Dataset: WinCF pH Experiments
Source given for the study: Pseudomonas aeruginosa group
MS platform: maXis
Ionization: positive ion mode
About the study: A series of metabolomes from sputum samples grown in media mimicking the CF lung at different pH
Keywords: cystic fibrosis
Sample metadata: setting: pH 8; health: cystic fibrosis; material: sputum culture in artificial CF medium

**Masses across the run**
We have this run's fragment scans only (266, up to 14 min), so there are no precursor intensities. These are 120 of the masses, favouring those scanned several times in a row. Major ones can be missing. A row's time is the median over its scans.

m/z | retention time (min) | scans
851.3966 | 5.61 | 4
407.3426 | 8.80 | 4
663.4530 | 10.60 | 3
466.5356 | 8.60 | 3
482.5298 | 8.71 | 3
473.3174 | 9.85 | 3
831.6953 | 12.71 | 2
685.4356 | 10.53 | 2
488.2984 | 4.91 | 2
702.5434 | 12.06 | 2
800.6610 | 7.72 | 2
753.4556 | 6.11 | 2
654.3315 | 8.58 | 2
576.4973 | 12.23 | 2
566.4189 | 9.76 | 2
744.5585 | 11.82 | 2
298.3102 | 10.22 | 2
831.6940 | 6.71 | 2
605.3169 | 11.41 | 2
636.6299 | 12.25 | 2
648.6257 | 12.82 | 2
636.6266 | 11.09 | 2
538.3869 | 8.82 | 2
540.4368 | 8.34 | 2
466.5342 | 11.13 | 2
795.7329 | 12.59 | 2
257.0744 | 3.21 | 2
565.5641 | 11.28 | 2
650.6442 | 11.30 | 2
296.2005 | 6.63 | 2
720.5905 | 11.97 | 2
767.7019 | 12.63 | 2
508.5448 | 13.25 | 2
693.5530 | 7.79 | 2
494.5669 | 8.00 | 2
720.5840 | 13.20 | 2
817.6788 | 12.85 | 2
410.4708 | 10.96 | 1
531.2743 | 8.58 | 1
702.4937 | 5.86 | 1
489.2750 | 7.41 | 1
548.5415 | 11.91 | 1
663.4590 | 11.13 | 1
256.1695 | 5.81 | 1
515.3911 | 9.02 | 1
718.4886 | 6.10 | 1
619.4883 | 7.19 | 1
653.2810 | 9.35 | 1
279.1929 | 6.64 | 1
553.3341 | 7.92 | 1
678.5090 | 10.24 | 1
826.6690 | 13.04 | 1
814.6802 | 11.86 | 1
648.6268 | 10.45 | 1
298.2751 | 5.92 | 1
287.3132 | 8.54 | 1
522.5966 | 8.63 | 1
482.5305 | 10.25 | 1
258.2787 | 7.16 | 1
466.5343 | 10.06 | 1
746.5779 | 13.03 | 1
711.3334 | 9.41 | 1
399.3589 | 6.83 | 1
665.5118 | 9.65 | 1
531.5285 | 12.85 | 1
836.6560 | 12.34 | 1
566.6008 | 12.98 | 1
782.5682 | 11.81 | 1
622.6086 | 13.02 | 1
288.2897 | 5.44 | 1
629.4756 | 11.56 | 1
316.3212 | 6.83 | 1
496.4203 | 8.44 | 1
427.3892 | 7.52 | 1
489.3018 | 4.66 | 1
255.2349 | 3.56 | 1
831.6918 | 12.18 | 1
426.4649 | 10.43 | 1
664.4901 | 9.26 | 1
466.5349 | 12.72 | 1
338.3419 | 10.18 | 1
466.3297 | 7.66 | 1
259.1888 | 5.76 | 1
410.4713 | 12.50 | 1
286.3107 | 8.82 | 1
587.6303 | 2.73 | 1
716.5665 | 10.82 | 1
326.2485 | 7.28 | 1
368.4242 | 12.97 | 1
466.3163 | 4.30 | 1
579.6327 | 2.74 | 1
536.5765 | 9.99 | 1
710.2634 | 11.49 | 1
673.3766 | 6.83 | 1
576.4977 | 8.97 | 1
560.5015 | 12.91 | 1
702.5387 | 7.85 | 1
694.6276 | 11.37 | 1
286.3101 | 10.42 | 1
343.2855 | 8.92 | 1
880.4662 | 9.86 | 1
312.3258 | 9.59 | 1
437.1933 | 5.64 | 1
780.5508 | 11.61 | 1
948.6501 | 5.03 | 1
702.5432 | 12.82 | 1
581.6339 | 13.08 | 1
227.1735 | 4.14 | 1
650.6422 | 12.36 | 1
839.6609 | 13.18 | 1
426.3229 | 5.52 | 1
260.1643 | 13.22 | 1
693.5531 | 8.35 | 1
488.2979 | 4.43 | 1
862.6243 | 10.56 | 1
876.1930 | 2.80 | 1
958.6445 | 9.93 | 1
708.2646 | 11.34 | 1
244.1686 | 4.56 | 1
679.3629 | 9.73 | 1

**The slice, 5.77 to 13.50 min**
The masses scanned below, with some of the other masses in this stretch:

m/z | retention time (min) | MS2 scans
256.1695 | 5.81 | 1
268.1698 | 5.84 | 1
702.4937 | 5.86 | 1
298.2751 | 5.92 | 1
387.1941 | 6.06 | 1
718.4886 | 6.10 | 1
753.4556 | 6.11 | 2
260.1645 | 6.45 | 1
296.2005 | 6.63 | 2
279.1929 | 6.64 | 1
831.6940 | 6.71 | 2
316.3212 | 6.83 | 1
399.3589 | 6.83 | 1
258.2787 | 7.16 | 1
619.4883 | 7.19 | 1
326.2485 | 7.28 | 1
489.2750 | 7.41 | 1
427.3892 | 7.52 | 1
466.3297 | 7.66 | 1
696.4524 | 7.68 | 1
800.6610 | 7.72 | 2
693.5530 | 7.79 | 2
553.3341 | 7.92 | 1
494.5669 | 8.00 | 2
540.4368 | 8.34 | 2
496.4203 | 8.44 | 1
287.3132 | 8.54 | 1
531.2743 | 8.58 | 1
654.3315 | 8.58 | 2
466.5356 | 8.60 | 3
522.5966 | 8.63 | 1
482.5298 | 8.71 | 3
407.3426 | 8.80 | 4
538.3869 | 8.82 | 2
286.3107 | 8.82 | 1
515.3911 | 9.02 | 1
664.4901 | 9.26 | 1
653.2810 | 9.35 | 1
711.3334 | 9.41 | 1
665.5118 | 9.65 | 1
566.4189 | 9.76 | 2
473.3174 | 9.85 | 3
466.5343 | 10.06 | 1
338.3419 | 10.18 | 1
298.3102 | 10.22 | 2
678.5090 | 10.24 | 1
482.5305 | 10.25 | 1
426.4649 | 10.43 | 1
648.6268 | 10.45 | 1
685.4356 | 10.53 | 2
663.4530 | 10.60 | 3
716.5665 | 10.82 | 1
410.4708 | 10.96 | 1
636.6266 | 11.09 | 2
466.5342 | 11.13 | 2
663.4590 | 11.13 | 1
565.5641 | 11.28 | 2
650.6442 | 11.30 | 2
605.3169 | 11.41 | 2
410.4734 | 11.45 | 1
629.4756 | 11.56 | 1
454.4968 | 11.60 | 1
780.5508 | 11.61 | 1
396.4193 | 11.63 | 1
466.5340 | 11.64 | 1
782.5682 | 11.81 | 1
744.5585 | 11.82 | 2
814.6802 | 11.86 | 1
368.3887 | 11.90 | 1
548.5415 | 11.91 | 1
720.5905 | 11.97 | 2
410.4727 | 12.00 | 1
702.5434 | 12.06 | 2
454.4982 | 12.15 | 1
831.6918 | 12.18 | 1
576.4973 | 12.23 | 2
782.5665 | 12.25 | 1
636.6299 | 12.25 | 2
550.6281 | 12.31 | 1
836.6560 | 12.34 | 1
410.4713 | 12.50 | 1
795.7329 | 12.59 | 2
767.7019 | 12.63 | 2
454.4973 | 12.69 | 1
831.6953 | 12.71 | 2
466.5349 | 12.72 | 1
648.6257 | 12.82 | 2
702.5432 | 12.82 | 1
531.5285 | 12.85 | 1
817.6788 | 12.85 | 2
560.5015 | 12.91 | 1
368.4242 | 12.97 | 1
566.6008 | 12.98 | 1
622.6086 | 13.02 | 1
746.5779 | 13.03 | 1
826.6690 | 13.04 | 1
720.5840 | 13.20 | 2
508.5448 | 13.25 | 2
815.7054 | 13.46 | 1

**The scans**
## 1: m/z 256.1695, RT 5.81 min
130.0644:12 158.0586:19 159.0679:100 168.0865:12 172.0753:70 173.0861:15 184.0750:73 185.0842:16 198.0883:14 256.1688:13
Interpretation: Formula candidates: C17H22NO+, score 0.95. The first would be C17H21NO as [M+H]+. Under C17H22NO+: fragment formulas: 184.0750 C12H10NO+, 172.0753 C11H10NO+, 130.0644 C9H8N+.

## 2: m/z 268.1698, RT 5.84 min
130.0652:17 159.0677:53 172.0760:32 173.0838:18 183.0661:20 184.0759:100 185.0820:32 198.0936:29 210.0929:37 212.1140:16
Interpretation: Fragments with one fitting formula: 130.0652 C9H8N+.

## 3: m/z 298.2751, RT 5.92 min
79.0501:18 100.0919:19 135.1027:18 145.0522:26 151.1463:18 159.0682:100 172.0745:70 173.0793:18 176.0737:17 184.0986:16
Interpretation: Tentative composition C18H36NO2+. Some main peaks are unassigned, so the spectrum may be mixed.

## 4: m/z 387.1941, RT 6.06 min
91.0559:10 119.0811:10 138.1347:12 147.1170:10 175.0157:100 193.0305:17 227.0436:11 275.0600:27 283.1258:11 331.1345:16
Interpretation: Tentative composition C21H27N2O5+. A better scan would help confirm this. Some main peaks are unassigned, so the spectrum may be mixed.

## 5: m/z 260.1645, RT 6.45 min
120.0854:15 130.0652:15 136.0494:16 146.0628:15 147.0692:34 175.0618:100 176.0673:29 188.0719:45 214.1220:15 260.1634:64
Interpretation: C16H22NO2+; most likely C16H21NO2 as [M+H]+. No structure assigned.

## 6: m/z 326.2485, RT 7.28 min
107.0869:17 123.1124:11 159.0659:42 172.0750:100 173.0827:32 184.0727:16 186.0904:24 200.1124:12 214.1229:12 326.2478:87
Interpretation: Composition C22H32NO+; not identified further. Confidence 0.95. Likely class: Quinolines and derivatives.
Assigned peaks: 326.2478: C22H32NO+ precursor | 214.1229: C14H16NO+ loss of C8H16 | 186.0904: C12H12NO+ loss of C10H20 | 173.0827: C11H11NO+• | 172.0750: C11H10NO+ loss of C11H22
Ranked candidates for C22H31NO [M+H]+: 2-[(Z)-dodec-7-enyl]-1-methylquinolin-4-one, CCCCC=CCCCCCCc1cc(=O)c2ccccc2n1C: 0.14 | 3-[(E)-dodec-1-enyl]-2-methyl-1H-quinolin-4-one, CCCCCCCCCCC=Cc1c(C)[nH]c2ccccc2c1=O: 0.11 | 2-[(Z)-dodec-5-enyl]-1-methylquinolin-4-one, CCCCCCC=CCCCCc1cc(=O)c2ccccc2n1C: 0.08 | 1-ethyl-2-[(E)-undec-1-enyl]quinolin-4-one, CCCCCCCCCC=Cc1cc(=O)c2ccccc2n1CC: 0.05 | not listed: 0.62

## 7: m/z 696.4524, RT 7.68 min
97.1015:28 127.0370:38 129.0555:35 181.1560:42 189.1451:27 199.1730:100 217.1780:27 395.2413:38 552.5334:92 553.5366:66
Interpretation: Fragments with one fitting formula: 129.0555 C6H9O3+, 97.1015 C7H13+.

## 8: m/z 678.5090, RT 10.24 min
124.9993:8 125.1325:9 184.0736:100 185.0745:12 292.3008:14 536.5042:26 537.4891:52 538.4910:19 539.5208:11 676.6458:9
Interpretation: Composition C36H73NO8P+; not identified further. Confidence 0.98. Likely class: Glycerophospholipids.
Assigned peaks: 537.4891: C34H65O4+ loss of C2H8NO4P | 536.5042: C34H66NO3+ loss of C2H7O5P | 292.3008: C20H38N+ | 184.0736: C5H15NO4P+ | 125.1325: C9H17+ | 124.9993: C2H6O4P+

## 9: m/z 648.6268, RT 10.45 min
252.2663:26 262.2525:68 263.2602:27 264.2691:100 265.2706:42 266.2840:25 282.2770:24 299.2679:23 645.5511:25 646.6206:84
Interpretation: Fragments are those of a ceramide. Mass fits Cer 42:2;O2, C42H81NO3, as [M+H]+.
Assigned peaks: 282.2770: C18H36NO+ | 266.2840: C18H36N+ | 264.2691: C18H34N+ | 262.2525: C18H32N+

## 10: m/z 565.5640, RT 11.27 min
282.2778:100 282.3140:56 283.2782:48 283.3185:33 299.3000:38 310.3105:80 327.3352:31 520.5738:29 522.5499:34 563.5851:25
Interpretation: Tentative composition C36H73N2O2+. A better scan would help confirm this.

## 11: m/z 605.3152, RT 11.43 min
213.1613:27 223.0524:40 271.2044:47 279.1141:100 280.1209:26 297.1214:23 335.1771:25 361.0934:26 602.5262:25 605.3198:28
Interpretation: [M+H]+ of C33H50O6P2; best candidate, uncertain: Bis (2,4-di-tert-butylphenyl) pentaerythritol diphosphite, CC(C)(C)c1ccc(OP2OCC3(CO2)COP(Oc2ccc(C(C)(C)C)cc2C(C)(C)C)OC3)c(C(C)(C)C)c1.

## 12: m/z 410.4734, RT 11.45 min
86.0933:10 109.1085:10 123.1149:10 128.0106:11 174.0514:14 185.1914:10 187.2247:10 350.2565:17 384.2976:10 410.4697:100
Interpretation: Tentative composition C28H60N+. A better scan would help confirm this.

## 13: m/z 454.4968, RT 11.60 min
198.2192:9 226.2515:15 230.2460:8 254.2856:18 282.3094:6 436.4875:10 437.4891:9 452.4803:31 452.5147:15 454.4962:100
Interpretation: Tentative composition C30H64NO+.

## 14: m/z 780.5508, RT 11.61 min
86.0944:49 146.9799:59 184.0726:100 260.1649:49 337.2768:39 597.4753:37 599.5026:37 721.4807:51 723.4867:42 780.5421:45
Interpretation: A weak lead: PC 36:4;O, C44H80NO9P, [M+H-H2O]+. Confidence 0.55.
Assigned peaks: 723.4867: C40H70NO8P+• | 721.4807: C41H70O8P+ loss of C3H9N | 599.5026: C39H67O4+ loss of C5H12NO4P | 337.2768: C24H35N+• | 260.1649: C16H22NO2+ | 184.0726: C5H15NO4P+

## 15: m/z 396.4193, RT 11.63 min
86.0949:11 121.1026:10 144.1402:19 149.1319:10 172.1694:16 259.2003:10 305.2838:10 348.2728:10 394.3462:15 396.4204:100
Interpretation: Tentative composition C26H54NO+. A better scan would help confirm this.

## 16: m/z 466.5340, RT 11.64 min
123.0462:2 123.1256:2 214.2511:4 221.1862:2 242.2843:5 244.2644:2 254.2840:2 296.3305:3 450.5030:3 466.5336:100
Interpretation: Tentative composition C32H68N+.

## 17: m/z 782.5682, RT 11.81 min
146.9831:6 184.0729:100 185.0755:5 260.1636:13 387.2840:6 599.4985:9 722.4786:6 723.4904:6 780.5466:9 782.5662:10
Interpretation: C44H81NO8P+; most likely C44H80NO8P as [M+H]+. No structure assigned. Confidence 0.75. Likely class: Glycerophospholipids.
Assigned peaks: 782.5662: C44H81NO8P+ precursor | 723.4904: C41H72O8P+ loss of C3H9N | 260.1636: C16H22NO2+ | 184.0729: C5H15NO4P+ | 146.9831: C4H4O4P+

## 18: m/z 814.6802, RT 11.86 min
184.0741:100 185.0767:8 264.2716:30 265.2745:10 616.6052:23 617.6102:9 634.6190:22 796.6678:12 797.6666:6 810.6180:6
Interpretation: Precursor loses H2O to 796.6678, C6H12O6 to 634.6190.

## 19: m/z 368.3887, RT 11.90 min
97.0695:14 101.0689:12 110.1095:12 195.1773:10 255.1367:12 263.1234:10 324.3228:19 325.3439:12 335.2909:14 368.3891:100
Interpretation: Tentative composition C24H50NO+.

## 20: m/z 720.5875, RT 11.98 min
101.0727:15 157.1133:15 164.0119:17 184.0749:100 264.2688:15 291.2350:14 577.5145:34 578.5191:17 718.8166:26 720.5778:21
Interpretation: Tentative composition C40H83NO7P+.

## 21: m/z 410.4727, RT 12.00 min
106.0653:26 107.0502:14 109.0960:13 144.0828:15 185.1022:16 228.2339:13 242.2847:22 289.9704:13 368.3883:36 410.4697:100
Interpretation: Tentative composition C28H60N+. Some main peaks are unassigned, so the spectrum may be mixed.

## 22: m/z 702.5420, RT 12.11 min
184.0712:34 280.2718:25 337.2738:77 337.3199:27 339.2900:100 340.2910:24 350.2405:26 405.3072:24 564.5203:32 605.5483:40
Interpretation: Probably PA O-36:3, C39H73O7P, as [M+NH4]+.

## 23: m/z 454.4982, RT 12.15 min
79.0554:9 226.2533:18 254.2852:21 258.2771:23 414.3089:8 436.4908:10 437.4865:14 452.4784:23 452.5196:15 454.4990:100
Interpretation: Tentative composition C30H64NO+.

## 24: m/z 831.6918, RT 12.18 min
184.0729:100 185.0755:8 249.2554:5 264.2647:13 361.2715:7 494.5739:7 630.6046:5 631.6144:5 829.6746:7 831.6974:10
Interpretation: Tentative composition C47H96N2O7P+.
Assigned peaks: 831.6974: C47H96N2O7P+ precursor | 184.0729: C5H15NO4P+

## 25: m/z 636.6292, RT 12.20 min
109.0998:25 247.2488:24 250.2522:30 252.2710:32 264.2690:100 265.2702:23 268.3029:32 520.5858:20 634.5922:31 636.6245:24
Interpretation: A weak lead: Cer 41:1;O2, C41H81NO3, [M+H]+. Some main peaks are unassigned, so the spectrum may be mixed.

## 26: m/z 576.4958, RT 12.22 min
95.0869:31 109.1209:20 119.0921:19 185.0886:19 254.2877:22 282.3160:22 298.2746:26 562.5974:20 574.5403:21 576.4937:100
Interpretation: Tentative composition C34H67NNaO4+. This ion alone may not settle the call.

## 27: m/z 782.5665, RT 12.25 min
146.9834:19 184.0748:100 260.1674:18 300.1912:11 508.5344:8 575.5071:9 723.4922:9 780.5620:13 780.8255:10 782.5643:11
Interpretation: C44H81NO8P+; most likely C44H80NO8P as [M+H]+. No structure assigned. Confidence 0.90.
Assigned peaks: 723.4922: C41H72O8P+ loss of C3H9N | 300.1912: C12H31NO5P+ | 184.0748: C12H10NO+ | 146.9834: C4H4O4P+

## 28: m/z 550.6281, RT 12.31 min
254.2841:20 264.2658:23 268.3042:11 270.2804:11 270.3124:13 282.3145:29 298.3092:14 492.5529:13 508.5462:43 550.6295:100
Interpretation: Tentative composition C38H80N+.

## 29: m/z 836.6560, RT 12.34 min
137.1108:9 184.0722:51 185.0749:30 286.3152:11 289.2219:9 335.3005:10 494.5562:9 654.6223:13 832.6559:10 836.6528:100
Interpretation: Tentative composition C49H91NO7P+. A better scan would help confirm this.

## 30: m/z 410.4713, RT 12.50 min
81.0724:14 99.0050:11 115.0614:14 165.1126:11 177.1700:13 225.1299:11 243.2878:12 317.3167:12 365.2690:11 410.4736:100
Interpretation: Tentative composition C28H60N+. Some main peaks are unassigned, so the spectrum may be mixed.

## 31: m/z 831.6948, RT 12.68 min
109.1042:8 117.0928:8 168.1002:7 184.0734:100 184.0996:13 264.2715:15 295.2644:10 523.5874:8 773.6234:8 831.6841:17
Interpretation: Tentative composition C47H96N2O7P+. Confidence 0.75.
Assigned peaks: 831.6841: C47H96N2O7P+ precursor | 295.2644: C19H35O2+ | 184.0996: C12H12N2+• | 184.0734: C5H15NO4P+

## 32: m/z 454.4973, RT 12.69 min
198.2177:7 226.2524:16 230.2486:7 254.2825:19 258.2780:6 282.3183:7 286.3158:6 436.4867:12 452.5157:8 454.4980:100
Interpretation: Tentative composition C30H64NO+.

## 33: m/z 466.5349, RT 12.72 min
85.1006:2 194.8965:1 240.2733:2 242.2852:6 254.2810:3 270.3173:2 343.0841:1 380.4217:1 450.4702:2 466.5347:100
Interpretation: Composition C32H68N+; not identified further.

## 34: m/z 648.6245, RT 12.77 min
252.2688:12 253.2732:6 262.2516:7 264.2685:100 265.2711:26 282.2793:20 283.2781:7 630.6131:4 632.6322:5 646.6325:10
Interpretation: A weak lead: Cer 42:2;O2, C42H81NO3, [M+H]+. Confidence 0.58.
Assigned peaks: 282.2793: C18H36NO+ | 264.2685: C18H34N+ | 262.2516: C18H32N+ | 252.2688: C17H34N+

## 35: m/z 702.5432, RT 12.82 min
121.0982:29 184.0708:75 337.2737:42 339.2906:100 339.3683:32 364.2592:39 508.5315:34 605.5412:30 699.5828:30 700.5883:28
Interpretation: Tentative composition C39H77NO7P+.

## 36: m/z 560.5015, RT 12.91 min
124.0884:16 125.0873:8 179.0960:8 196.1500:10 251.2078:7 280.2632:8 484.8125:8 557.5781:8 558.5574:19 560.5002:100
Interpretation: Tentative composition C34H67NNaO3+. This ion alone may not settle the call.

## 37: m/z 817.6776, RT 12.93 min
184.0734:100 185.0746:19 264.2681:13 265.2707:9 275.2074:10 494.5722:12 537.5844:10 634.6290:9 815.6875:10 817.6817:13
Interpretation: Probably PC O-38:2, C46H90NO7P, as [M+NH4]+. Confidence 0.75.
Assigned peaks: 817.6817: C46H94N2O7P+ precursor | 634.6290: C45H80N+ | 264.2681: C18H34N+ | 184.0734: C5H15NO4P+

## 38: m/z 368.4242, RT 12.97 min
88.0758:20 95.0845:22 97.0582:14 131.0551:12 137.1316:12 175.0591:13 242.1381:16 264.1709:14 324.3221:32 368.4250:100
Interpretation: Tentative composition C25H54N+. Some main peaks are unassigned, so the spectrum may be mixed.

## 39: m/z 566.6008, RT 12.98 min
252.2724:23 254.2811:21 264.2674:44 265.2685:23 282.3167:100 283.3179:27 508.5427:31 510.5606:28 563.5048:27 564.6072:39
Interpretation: No annotation.

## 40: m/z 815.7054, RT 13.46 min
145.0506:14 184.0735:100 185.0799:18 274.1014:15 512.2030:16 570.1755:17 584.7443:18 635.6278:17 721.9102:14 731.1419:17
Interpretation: Tentative composition C47H96N2O6P+. A better scan would help confirm this.

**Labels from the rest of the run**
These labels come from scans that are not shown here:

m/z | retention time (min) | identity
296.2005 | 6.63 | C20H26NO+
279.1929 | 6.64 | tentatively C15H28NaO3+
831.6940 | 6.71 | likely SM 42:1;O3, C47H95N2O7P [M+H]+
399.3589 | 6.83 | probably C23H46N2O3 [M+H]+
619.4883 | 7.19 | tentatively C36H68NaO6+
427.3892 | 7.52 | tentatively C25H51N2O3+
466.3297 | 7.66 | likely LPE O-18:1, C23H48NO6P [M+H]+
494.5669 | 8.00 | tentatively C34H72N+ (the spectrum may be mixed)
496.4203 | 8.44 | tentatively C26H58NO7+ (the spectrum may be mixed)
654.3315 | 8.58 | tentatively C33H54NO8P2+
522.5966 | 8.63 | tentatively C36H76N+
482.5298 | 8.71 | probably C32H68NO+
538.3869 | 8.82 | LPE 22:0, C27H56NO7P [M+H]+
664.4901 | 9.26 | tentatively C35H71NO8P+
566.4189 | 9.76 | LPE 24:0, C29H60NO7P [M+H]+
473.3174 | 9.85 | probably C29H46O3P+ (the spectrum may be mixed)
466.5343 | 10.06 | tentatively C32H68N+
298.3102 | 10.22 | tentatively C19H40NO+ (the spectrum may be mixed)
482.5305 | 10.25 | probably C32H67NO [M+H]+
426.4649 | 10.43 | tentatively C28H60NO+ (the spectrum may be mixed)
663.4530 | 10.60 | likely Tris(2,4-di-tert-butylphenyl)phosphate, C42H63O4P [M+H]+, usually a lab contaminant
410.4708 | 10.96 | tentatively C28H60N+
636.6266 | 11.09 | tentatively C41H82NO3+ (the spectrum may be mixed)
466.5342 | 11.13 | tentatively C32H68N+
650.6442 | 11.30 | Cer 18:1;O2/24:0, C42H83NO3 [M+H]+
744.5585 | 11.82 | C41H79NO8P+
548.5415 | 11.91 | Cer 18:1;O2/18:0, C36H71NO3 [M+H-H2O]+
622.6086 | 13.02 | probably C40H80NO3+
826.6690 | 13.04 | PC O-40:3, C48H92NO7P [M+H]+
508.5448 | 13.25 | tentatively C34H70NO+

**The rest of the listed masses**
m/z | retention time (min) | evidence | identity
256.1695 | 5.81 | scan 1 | unknown
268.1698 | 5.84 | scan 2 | unknown
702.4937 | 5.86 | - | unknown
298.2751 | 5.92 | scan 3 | tentatively C18H36NO2+ (the spectrum may be mixed)
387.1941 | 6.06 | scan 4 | tentatively C21H27N2O5+ (the spectrum may be mixed)
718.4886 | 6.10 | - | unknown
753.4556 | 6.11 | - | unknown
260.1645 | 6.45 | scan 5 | probably C16H21NO2 [M+H]+
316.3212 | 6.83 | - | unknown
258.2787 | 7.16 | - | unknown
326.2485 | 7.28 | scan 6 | C22H32NO+
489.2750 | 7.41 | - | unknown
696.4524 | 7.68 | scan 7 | unknown
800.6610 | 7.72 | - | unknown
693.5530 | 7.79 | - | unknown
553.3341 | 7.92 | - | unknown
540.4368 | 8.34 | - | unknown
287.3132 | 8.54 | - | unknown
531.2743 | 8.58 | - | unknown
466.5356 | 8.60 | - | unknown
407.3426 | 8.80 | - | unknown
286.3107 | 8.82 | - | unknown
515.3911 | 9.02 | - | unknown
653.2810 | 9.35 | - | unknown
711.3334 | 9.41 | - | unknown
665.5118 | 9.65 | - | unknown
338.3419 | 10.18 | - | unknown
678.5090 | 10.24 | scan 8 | C36H73NO8P+
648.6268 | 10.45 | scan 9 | Cer 42:2;O2, C42H81NO3 [M+H]+
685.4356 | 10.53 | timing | probably [M+Na]+ of the molecule that gives 663.4530 (likely Tris(2,4-di-tert-butylphenyl)phosphate), usually a lab contaminant
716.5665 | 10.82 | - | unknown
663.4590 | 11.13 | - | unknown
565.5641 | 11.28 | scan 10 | tentatively C36H73N2O2+
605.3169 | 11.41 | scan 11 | tentatively Bis (2,4-di-tert-butylphenyl) pentaerythritol diphosphite, C33H50O6P2 [M+H]+, usually a lab contaminant
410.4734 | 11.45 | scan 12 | tentatively C28H60N+
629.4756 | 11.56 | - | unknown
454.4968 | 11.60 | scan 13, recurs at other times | tentatively C30H64NO+ (perhaps background, or a peak's tail)
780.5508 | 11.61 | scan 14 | tentatively PC 36:4;O, C44H80NO9P [M+H-H2O]+
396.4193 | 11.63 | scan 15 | tentatively C26H54NO+
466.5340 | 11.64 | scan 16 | tentatively C32H68N+
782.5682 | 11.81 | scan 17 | probably C44H80NO8P [M+H]+
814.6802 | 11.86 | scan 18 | unknown
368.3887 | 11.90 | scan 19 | tentatively C24H50NO+
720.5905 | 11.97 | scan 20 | tentatively C40H83NO7P+
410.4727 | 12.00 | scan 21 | tentatively C28H60N+ (the spectrum may be mixed)
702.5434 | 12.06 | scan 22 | likely PA O-36:3, C39H73O7P [M+NH4]+
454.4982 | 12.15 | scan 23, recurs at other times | tentatively C30H64NO+ (perhaps background, or a peak's tail)
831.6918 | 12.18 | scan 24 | tentatively C47H96N2O7P+
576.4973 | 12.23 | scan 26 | tentatively C34H67NNaO4+
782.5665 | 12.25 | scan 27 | probably C44H80NO8P [M+H]+
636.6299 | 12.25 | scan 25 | tentatively Cer 41:1;O2, C41H81NO3 [M+H]+ (the spectrum may be mixed)
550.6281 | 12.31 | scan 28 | tentatively C38H80N+
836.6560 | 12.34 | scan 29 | tentatively C49H91NO7P+
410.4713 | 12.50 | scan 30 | tentatively C28H60N+ (the spectrum may be mixed)
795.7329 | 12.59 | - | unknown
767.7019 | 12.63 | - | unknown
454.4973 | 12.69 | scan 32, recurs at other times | tentatively C30H64NO+ (perhaps background, or a peak's tail)
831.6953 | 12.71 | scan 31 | tentatively C47H96N2O7P+
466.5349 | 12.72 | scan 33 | probably C32H68N+
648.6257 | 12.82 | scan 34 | tentatively Cer 42:2;O2, C42H81NO3 [M+H]+
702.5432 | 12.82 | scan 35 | tentatively C39H77NO7P+
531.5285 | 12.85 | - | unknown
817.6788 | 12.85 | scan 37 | likely PC O-38:2, C46H90NO7P [M+NH4]+
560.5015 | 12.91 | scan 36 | tentatively C34H67NNaO3+
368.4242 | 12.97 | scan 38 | tentatively C25H54N+ (the spectrum may be mixed)
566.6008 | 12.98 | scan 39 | unknown
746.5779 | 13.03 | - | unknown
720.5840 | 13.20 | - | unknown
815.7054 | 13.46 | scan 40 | tentatively C47H96N2O6P+

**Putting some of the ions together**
- At 10.60 min, 2 masses probably come from one molecule, likely Tris(2,4-di-tert-butylphenyl)phosphate (C42H63O4P), usually a lab contaminant: 663.4530 [M+H]+ and 685.4356 [M+Na]+.